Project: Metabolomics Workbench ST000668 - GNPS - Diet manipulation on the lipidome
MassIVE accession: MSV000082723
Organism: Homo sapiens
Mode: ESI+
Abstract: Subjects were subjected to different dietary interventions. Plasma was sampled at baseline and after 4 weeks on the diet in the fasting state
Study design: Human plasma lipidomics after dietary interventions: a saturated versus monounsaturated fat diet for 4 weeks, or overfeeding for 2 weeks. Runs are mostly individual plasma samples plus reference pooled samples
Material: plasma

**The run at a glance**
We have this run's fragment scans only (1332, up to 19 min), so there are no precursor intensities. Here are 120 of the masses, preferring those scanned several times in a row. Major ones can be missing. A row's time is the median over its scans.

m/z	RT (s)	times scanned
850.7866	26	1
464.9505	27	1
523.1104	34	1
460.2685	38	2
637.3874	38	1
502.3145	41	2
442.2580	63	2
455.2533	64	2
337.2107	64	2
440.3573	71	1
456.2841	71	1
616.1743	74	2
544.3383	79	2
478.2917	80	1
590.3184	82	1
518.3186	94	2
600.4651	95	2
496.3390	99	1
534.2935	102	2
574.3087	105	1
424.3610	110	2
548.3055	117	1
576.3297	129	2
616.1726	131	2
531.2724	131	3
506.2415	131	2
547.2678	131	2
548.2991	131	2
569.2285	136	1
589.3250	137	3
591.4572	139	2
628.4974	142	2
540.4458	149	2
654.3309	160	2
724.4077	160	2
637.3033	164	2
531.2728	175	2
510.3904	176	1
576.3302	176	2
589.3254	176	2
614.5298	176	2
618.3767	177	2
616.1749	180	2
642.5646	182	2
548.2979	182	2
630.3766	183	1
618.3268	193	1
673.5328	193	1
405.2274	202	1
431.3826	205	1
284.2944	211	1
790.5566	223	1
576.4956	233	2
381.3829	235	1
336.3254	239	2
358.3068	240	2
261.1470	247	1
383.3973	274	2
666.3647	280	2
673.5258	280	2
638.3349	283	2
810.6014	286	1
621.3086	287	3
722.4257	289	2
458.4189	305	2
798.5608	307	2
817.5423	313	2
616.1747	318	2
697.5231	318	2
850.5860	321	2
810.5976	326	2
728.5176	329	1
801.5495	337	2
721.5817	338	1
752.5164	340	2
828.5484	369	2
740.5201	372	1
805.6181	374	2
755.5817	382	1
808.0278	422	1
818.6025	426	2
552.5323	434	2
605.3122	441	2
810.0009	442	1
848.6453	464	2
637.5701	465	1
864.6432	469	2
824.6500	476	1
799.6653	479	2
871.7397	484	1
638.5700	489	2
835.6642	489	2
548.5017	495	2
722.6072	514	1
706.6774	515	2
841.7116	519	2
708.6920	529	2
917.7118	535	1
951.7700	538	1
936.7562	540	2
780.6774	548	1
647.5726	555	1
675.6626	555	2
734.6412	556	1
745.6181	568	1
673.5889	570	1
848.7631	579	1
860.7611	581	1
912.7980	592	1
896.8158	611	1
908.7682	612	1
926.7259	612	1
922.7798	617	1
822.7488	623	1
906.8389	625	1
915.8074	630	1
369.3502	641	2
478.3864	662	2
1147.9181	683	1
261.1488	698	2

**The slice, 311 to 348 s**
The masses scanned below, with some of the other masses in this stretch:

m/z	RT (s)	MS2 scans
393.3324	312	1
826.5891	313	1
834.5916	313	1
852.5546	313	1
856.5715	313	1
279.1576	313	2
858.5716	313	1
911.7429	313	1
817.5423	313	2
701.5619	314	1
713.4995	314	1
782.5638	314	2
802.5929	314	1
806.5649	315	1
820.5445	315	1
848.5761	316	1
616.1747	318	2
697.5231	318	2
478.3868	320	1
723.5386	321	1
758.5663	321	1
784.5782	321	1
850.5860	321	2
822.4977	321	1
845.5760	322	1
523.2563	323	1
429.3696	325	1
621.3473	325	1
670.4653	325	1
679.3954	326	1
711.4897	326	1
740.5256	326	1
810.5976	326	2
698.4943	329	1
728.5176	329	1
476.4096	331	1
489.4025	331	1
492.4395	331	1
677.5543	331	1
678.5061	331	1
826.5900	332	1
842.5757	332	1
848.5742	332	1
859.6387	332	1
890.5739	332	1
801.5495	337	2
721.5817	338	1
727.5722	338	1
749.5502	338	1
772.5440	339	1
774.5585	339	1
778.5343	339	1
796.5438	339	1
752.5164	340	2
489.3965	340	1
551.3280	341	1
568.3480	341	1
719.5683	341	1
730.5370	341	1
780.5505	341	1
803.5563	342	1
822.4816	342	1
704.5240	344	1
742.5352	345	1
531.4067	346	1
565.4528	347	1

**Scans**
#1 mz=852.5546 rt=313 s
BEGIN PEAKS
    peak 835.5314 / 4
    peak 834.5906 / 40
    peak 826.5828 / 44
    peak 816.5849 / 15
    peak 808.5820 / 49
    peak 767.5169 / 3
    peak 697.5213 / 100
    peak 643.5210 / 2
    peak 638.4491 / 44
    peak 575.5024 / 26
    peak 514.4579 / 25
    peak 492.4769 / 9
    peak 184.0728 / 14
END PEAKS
Best ion formula, uncertain: C43H83NO13P+. A better scan would help confirm this.

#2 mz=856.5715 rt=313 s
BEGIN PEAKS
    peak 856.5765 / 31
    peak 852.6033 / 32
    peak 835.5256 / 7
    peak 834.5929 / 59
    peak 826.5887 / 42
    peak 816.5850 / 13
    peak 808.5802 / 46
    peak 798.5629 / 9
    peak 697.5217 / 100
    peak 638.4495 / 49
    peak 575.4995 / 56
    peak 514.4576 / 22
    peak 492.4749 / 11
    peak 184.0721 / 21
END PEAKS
Probably Hex2Cer 32:1;O2, C44H83NO13, as [M+Na]+. This ion alone may not settle the call. Confidence 0.82.
Fragment ions:
638.4495: C32H64NO11+
808.5802: C42H82NO13+ (loss of C2HNa)
856.5765: C44H83NNaO13+ (precursor)

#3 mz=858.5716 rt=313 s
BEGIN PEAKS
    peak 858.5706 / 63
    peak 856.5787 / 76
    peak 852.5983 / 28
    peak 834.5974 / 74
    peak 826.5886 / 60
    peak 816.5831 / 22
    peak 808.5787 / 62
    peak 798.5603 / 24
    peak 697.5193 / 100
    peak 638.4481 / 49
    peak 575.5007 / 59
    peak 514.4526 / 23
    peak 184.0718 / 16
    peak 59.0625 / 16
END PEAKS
Best ion formula, uncertain: C50H76N5O7+. This ion alone may not settle the call.

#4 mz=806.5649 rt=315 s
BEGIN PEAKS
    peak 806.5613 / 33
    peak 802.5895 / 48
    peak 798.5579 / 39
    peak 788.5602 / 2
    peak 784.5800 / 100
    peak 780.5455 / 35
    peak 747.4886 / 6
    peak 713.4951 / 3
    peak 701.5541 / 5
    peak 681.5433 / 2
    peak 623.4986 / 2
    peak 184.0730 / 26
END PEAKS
Best ion formula, uncertain: C46H81NO8P+. Some main peaks are unassigned, so the spectrum may be mixed.

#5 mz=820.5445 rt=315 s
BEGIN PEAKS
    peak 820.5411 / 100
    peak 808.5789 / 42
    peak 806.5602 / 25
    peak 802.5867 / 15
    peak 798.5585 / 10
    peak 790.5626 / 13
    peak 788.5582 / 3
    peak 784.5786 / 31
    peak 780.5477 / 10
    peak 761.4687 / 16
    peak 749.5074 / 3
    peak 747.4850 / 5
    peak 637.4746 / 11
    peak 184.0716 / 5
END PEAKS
Best ion formula, uncertain: C44H80NNaO9P+. A better scan would help confirm this.

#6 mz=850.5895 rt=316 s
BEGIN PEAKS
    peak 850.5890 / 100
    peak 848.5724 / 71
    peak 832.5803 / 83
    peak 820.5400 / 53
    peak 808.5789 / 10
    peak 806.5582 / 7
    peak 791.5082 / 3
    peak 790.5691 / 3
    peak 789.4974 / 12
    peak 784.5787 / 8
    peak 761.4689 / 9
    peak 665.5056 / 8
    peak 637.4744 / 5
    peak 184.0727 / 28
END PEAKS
Best ion formula, uncertain: C48H85NO9P+. This spectrum alone may not be enough to confirm it.

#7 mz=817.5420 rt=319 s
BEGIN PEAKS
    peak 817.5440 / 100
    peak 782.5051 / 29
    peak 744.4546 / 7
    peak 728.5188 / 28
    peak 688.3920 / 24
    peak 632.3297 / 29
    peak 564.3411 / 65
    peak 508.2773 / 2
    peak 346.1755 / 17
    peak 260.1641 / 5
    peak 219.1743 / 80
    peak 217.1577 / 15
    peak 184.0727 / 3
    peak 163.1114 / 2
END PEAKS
C48H73N4O7+; most likely C48H69N3O7 as [M+NH4]+. No structure assigned. Confidence 0.74. Likely class: Benzene and substituted derivatives.
Structure candidates for C48H69N3O7 [M+NH4]+, most likely first:
0.12 CC(C)(C)c1cc(Cn2c(=O)n(Cc3cc(C(C)(C)C)c(O)c(C(C)(C)C)c3)c(=O)n(C(O)c3cc(C(C)(C)C)c(O)c(C(C)(C)C)c3)c2=O)cc(C(C)(C)C)c1O (in silico)
0.04 CC(C)(C)c1cc(Cn2c(=O)n(Cc3cc(C(C)(C)C)c(O)c(C(C)(C)C)c3)c(=O)n(Cc3cc(C(C)(C)C)c(O)c(C(C)(C)CO)c3)c2=O)cc(C(C)(C)C)c1O (in silico)
0.84 something else
Fragment ions:
217.1577: C15H21O+
219.1743: C15H23O+
260.1641: C16H22NO2+
346.1755: C18H24N3O4+
564.3411: C33H46N3O5+
632.3297: C36H46N3O7+
688.3920: C40H54N3O7+
744.4546: C44H62N3O7+ (loss of C4H11N)
782.5051: C48H68N3O6+ (loss of H2O + NH3)
817.5440: C48H73N4O7+ (precursor)

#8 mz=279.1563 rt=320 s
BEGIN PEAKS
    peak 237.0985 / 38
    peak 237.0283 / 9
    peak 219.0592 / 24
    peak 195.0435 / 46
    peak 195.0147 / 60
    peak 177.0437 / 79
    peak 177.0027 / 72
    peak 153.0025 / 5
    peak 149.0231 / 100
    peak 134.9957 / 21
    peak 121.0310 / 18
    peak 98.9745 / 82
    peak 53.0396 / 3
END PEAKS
C16H23O4+; most likely C16H22O4 as [M+H]+. No structure assigned. Some main peaks are unassigned, so the spectrum may be mixed.

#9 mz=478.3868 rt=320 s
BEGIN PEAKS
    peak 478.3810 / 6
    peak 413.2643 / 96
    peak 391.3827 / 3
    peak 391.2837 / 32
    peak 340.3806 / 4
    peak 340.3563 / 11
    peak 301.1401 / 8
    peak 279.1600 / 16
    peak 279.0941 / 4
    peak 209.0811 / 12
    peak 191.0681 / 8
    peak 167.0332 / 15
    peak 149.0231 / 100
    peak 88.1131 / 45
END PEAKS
Best ion formula, uncertain: C29H52NO4+. A better scan would help confirm this. Confidence 0.80.
Fragment ions:
149.0231: C8H5O3+
167.0332: C8H7O4+
209.0811: C11H13O4+
279.1600: C16H23O4+
340.3563: C22H46NO+
391.2837: C24H39O4+ (loss of C5H13N)

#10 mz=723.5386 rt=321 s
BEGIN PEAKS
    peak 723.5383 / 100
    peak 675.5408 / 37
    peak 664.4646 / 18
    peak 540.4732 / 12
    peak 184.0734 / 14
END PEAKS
Best ion formula, uncertain: C39H77N2NaO6P+. Confidence 0.80. Likely class: Sphingolipids.
Fragment ions:
664.4646: C36H68NNaO6P+ (loss of C3H9N)
723.5383: C39H77N2NaO6P+ (precursor)

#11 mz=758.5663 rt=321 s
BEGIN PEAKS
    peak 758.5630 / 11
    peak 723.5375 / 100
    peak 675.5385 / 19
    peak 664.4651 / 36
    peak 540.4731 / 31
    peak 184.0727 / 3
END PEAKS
Best ion formula, uncertain: C42H81NO8P+. A better scan would help confirm this.

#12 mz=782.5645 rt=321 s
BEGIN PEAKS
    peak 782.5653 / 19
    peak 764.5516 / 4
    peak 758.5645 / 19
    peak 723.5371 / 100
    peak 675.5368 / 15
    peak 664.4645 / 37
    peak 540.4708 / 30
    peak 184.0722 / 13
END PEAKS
Ion formula C44H81NO8P+; adduct and structure open.

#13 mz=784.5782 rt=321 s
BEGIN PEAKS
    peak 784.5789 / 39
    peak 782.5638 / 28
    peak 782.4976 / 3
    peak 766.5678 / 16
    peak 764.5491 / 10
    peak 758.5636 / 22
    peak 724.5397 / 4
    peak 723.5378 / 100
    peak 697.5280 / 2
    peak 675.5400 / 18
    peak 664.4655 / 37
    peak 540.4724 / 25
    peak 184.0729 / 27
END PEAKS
Best ion formula, uncertain: C44H83NO8P+. A better scan would help confirm this.

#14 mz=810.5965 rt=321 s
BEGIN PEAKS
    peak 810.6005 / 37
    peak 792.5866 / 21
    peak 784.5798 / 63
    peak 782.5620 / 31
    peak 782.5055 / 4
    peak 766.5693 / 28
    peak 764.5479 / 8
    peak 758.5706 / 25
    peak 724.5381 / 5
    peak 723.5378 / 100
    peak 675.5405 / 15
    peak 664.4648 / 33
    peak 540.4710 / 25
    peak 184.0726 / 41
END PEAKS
C46H85NO8P+; most likely C46H84NO8P as [M+H]+. No structure assigned. Confidence 0.76. Likely class: Glycerophospholipids.
Fragment ions:
184.0726: C5H15NO4P+
664.4648: C38H67NO6P+
758.5706: C42H81NO8P+ (loss of C4H4)
766.5693: C44H81NO7P+ (loss of C2H4O)
784.5798: C44H83NO8P+ (loss of C2H2)
792.5866: C46H83NO7P+ (loss of H2O)
810.6005: C46H85NO8P+ (precursor)

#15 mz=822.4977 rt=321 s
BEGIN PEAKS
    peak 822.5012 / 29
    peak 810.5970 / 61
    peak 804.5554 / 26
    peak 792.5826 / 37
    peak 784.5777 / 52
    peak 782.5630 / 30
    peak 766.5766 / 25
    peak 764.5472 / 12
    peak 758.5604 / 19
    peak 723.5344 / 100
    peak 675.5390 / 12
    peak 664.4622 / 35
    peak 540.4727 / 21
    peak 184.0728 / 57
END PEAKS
Lipid: PC 40:12 (C48H72NO8P, [M+H]+).
Fragment ions:
184.0728: C5H15NO4P+
822.5012: C48H73NO8P+ (precursor)

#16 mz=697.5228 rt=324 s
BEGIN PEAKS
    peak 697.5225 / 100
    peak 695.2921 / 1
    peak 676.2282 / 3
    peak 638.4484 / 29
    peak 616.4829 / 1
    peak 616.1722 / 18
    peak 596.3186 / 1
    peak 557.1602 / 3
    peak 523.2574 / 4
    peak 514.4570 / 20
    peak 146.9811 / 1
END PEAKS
C37H75N2NaO6P+; most likely C37H75N2O6P as [M+Na]+. No structure assigned. Confidence 0.83.
Fragment ions:
514.4570: C32H61NNaO2+
638.4484: C34H66NNaO6P+ (loss of C3H9N)
697.5225: C37H75N2NaO6P+ (precursor)

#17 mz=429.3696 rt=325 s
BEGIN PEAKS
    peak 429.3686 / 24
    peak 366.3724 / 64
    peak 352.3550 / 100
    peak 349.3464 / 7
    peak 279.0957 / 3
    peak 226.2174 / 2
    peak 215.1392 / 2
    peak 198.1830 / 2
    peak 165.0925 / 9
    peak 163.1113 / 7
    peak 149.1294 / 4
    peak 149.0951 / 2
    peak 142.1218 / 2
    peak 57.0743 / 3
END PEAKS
Best ion formula, uncertain: C29H49O2+. This spectrum alone may not be enough to confirm it. Some main peaks are unassigned, so the spectrum may be mixed.

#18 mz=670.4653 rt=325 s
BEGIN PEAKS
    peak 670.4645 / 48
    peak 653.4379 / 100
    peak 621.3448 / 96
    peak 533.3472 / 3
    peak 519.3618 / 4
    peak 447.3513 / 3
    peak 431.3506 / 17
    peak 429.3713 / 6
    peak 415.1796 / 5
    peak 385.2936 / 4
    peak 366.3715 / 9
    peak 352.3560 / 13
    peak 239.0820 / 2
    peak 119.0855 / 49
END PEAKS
C40H64NO7+; most likely C40H60O7 as [M+NH4]+. No structure assigned. A better scan would help confirm this. Confidence 0.73.
Structure candidates for C40H60O7 [M+NH4]+, most likely first:
0.27 CCCCCCCCCCCCCCCCCC(=O)OCC(O)C1OC(c2ccc(C)cc2)OC2COC(c3ccc(C)cc3)OC21
0.73 something else
Fragment ions:
119.0855: C9H11+
352.3560: C23H46NO+
366.3715: C24H48NO+
429.3713: C29H49O2+
431.3506: C28H47O3+
653.4379: C40H61O7+ (loss of NH3)
670.4645: C40H64NO7+ (precursor)

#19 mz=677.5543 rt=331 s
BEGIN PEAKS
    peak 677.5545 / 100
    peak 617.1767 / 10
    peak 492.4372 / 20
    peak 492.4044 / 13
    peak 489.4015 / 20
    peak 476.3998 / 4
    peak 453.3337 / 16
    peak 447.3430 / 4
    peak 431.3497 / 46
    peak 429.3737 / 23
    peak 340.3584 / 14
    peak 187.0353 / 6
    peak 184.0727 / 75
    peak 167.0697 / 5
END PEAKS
Lipid: SM 32:0;O2 (C37H77N2O6P, [M+H]+).
Fragment ions:
167.0697: C9H11O3+
184.0727: C5H15NO4P+
340.3584: C22H46NO+
453.3337: C23H50O6P+
677.5545: C37H78N2O6P+ (precursor)

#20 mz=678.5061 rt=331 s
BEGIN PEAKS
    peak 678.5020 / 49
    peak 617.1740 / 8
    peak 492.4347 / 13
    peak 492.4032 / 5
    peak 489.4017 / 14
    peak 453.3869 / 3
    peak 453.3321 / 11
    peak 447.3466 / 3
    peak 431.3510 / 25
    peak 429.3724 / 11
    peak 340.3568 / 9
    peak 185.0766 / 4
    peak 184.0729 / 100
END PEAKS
[M+H]+ of PC 28:0, C36H72NO8P (rule-based lipid annotation). Only the total of carbons and double bonds is known.
Fragment ions:
184.0729: C5H15NO4P+
340.3568: C22H46NO+
453.3321: C23H50O6P+
492.4347: C35H56O+•
678.5020: C36H73NO8P+ (precursor)

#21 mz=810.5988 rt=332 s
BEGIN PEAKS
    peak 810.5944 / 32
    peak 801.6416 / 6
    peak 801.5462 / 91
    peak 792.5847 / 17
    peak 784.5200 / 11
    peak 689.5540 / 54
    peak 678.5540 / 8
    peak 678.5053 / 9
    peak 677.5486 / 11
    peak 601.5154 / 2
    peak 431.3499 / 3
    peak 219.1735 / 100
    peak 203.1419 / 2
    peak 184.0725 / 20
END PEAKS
C46H85NO8P+; most likely C46H84NO8P as [M+H]+. No structure assigned.

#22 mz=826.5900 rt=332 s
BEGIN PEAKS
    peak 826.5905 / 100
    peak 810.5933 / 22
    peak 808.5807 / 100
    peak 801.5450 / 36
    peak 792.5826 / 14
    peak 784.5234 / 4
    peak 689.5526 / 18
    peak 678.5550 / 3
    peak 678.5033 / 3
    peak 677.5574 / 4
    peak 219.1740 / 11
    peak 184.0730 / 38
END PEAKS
A weak lead: PC 38:4;O, C46H84NO9P, [M+H]+. A better scan would help confirm this. Confidence 0.66.
Fragment ions:
184.0730: C5H15NO4P+
219.1740: C15H23O+
808.5807: C46H83NO8P+ (loss of H2O)
826.5905: C46H85NO9P+ (precursor)

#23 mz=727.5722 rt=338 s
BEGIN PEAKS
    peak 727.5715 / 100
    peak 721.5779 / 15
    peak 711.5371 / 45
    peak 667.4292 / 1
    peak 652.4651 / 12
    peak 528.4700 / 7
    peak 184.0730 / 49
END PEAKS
SM 36:3;O2, C41H79N2O6P, [M+H]+; sphingomyelin by its class-specific fragments.
Fragment ions:
184.0730: C5H15NO4P+
528.4700: C39H60+•
727.5715: C41H80N2O6P+ (precursor)

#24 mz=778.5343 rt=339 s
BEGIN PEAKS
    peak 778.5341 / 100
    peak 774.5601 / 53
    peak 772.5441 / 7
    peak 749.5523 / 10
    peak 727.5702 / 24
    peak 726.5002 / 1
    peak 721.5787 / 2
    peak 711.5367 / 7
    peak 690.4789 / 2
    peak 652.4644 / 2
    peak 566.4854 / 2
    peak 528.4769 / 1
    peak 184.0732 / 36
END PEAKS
[M+H]+ of PC 36:6, C44H76NO8P (rule-based lipid annotation).
Fragment ions:
184.0732: C5H15NO4P+
778.5341: C44H77NO8P+ (precursor)

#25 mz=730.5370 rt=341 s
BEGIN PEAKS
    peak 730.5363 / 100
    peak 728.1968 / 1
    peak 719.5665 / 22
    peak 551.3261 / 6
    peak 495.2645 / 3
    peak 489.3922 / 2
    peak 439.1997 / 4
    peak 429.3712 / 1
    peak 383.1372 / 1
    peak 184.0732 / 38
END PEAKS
[M+H]+ of PC 32:2, C40H76NO8P (rule-based lipid annotation).
Fragment ions:
184.0732: C5H15NO4P+
489.3922: C31H53O4+
730.5363: C40H77NO8P+ (precursor)

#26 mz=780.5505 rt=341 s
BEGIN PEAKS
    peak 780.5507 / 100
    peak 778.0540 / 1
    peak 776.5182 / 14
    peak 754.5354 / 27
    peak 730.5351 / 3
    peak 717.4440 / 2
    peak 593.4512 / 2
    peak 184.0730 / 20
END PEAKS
Lipid: PC 36:5 (C44H78NO8P, [M+H]+).
Fragment ions:
184.0730: C5H15NO4P+
593.4512: C32H66O7P+
730.5351: C40H77NO8P+ (loss of C4H2)
754.5354: C42H77NO8P+ (loss of C2H2)
780.5507: C44H79NO8P+ (precursor)

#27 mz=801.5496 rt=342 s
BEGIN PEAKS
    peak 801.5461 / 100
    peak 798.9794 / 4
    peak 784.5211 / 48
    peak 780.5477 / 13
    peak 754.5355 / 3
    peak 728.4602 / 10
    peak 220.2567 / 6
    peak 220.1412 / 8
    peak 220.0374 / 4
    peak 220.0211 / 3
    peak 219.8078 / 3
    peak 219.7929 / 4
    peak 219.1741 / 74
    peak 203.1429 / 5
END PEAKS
Tentatively Irganox 3114, CC(C)(C)c1cc(Cn2c(=O)n(Cc3cc(C(C)(C)C)c(O)c(C(C)(C)C)c3)c(=O)n(Cc3cc(C(C)(C)C)c(O)c(C(C)(C)C)c3)c2=O)cc(C(C)(C)C)c1O (C48H69N3O6, [M+NH4]+). Confidence 0.65. Likely class: Benzene and substituted derivatives.
Structure candidates for C48H69N3O6 [M+NH4]+, most likely first:
0.65 Irganox 3114, CC(C)(C)c1cc(Cn2c(=O)n(Cc3cc(C(C)(C)C)c(O)c(C(C)(C)C)c3)c(=O)n(Cc3cc(C(C)(C)C)c(O)c(C(C)(C)C)c3)c2=O)cc(C(C)(C)C)c1O
0.35 something else
Fragment ions:
203.1429: C14H19O+
219.1741: C15H23O+
728.4602: C44H62N3O6+ (loss of C4H11N)
784.5211: C48H70N3O6+ (loss of NH3)
801.5461: C48H73N4O6+ (precursor)

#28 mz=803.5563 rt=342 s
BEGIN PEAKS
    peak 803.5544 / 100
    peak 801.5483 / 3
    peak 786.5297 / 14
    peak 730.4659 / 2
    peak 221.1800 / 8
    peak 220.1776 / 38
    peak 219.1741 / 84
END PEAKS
Best ion formula, uncertain: C48H73N4O6+. What was isolated is the M+2 isotope of that ion. Confidence 0.68.

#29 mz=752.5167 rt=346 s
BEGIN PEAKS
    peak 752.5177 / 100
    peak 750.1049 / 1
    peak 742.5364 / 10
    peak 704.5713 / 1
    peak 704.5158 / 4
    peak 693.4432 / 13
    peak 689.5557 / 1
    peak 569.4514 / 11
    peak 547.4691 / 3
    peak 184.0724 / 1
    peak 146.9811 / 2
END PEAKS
Elutes with scan 25, and together they fit one molecule, C40H76NO8P, as [M+H]+ there and [M+Na]+ here. The ion is then C40H76NNaO8P+.
Fragment ions:
146.9811: C2H5NaO4P+
693.4432: C37H67NaO8P+ (loss of C3H9N)
752.5177: C40H76NNaO8P+ (precursor)

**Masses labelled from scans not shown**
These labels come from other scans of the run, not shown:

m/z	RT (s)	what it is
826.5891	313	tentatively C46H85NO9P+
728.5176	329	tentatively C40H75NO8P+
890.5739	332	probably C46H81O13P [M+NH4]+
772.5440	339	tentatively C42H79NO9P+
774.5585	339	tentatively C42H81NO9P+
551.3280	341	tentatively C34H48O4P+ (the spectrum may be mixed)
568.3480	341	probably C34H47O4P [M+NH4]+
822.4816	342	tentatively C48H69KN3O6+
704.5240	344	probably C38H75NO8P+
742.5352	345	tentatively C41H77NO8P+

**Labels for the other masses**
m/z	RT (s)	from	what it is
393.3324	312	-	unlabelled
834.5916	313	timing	probably [M+H]+ of the molecule that gives 856.5715 (likely Hex2Cer 32:1;O2)
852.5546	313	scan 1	tentatively C43H83NO13P+
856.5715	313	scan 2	likely Hex2Cer 32:1;O2, C44H83NO13 [M+Na]+
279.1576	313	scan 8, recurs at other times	probably C16H22O4 [M+H]+ (the spectrum may be mixed) (perhaps background, or a peak's tail)
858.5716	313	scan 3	tentatively C50H76N5O7+
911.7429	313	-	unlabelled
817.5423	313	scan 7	probably C48H69N3O7 [M+NH4]+
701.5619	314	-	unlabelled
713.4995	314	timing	probably [M+K]+ of the molecule that gives 697.5231 (C37H75N2O6P)
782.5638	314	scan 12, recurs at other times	probably C44H81NO8P+ (perhaps background, or a peak's tail)
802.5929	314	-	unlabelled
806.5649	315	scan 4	tentatively C46H81NO8P+ (the spectrum may be mixed)
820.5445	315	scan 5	tentatively C44H80NNaO9P+
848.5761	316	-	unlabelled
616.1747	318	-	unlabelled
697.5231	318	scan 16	probably C37H75N2O6P [M+Na]+
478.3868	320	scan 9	tentatively C29H52NO4+
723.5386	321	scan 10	tentatively C39H77N2NaO6P+
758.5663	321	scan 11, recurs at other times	tentatively C42H81NO8P+ (perhaps background, or a peak's tail)
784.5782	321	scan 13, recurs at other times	tentatively C44H83NO8P+ (perhaps background, or a peak's tail)
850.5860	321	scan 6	tentatively C48H85NO9P+
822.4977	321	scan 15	PC 40:12, C48H72NO8P [M+H]+
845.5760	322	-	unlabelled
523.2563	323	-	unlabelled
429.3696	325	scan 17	tentatively C29H49O2+ (the spectrum may be mixed)
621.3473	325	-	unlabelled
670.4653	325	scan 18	probably C40H60O7 [M+NH4]+
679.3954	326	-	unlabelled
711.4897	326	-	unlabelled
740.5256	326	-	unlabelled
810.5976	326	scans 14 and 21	probably C46H84NO8P [M+H]+
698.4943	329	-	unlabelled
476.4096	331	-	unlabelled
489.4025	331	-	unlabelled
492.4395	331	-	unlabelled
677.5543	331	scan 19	SM 32:0;O2, C37H77N2O6P [M+H]+
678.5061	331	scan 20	PC 28:0, C36H72NO8P [M+H]+
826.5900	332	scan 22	tentatively PC 38:4;O, C46H84NO9P [M+H]+
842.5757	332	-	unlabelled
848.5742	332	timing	probably [M+Na]+ of the molecule that gives 826.5900 (tentatively PC 38:4;O)
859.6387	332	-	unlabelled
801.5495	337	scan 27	tentatively Irganox 3114, C48H69N3O6 [M+NH4]+, usually a lab contaminant
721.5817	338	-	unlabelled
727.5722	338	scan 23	SM 36:3;O2, C41H79N2O6P [M+H]+
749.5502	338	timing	probably [M+Na]+ of the molecule that gives 727.5722 (SM 36:3;O2)
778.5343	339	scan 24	PC 36:6, C44H76NO8P [M+H]+
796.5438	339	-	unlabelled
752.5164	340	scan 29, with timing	probably [M+Na]+ of the molecule that gives 730.5370 (PC 32:2)
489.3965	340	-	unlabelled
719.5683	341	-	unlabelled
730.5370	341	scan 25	PC 32:2, C40H76NO8P [M+H]+
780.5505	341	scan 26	PC 36:5, C44H78NO8P [M+H]+
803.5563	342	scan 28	perhaps an isotope peak of C48H73N4O6+
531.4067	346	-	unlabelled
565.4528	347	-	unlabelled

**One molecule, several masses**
- At 313 s, 2 masses probably come from one molecule, likely Hex2Cer 32:1;O2 (C44H83NO13): 856.5715 [M+Na]+ and 834.5916 [M+H]+.
- At 318 s, 2 masses probably come from one molecule, C37H75N2O6P: 697.5231 [M+Na]+ and 713.4995 [M+K]+.
- At 332 s, 2 masses probably come from one molecule, tentatively PC 38:4;O (C46H84NO9P): 826.5900 [M+H]+ and 848.5742 [M+Na]+.
- At 338 s, 2 masses probably come from one molecule, SM 36:3;O2 (C41H79N2O6P): 727.5722 [M+H]+ and 749.5502 [M+Na]+.
- At 341 s, 2 masses probably come from one molecule, PC 32:2 (C40H76NO8P): 730.5370 [M+H]+ and 752.5164 [M+Na]+.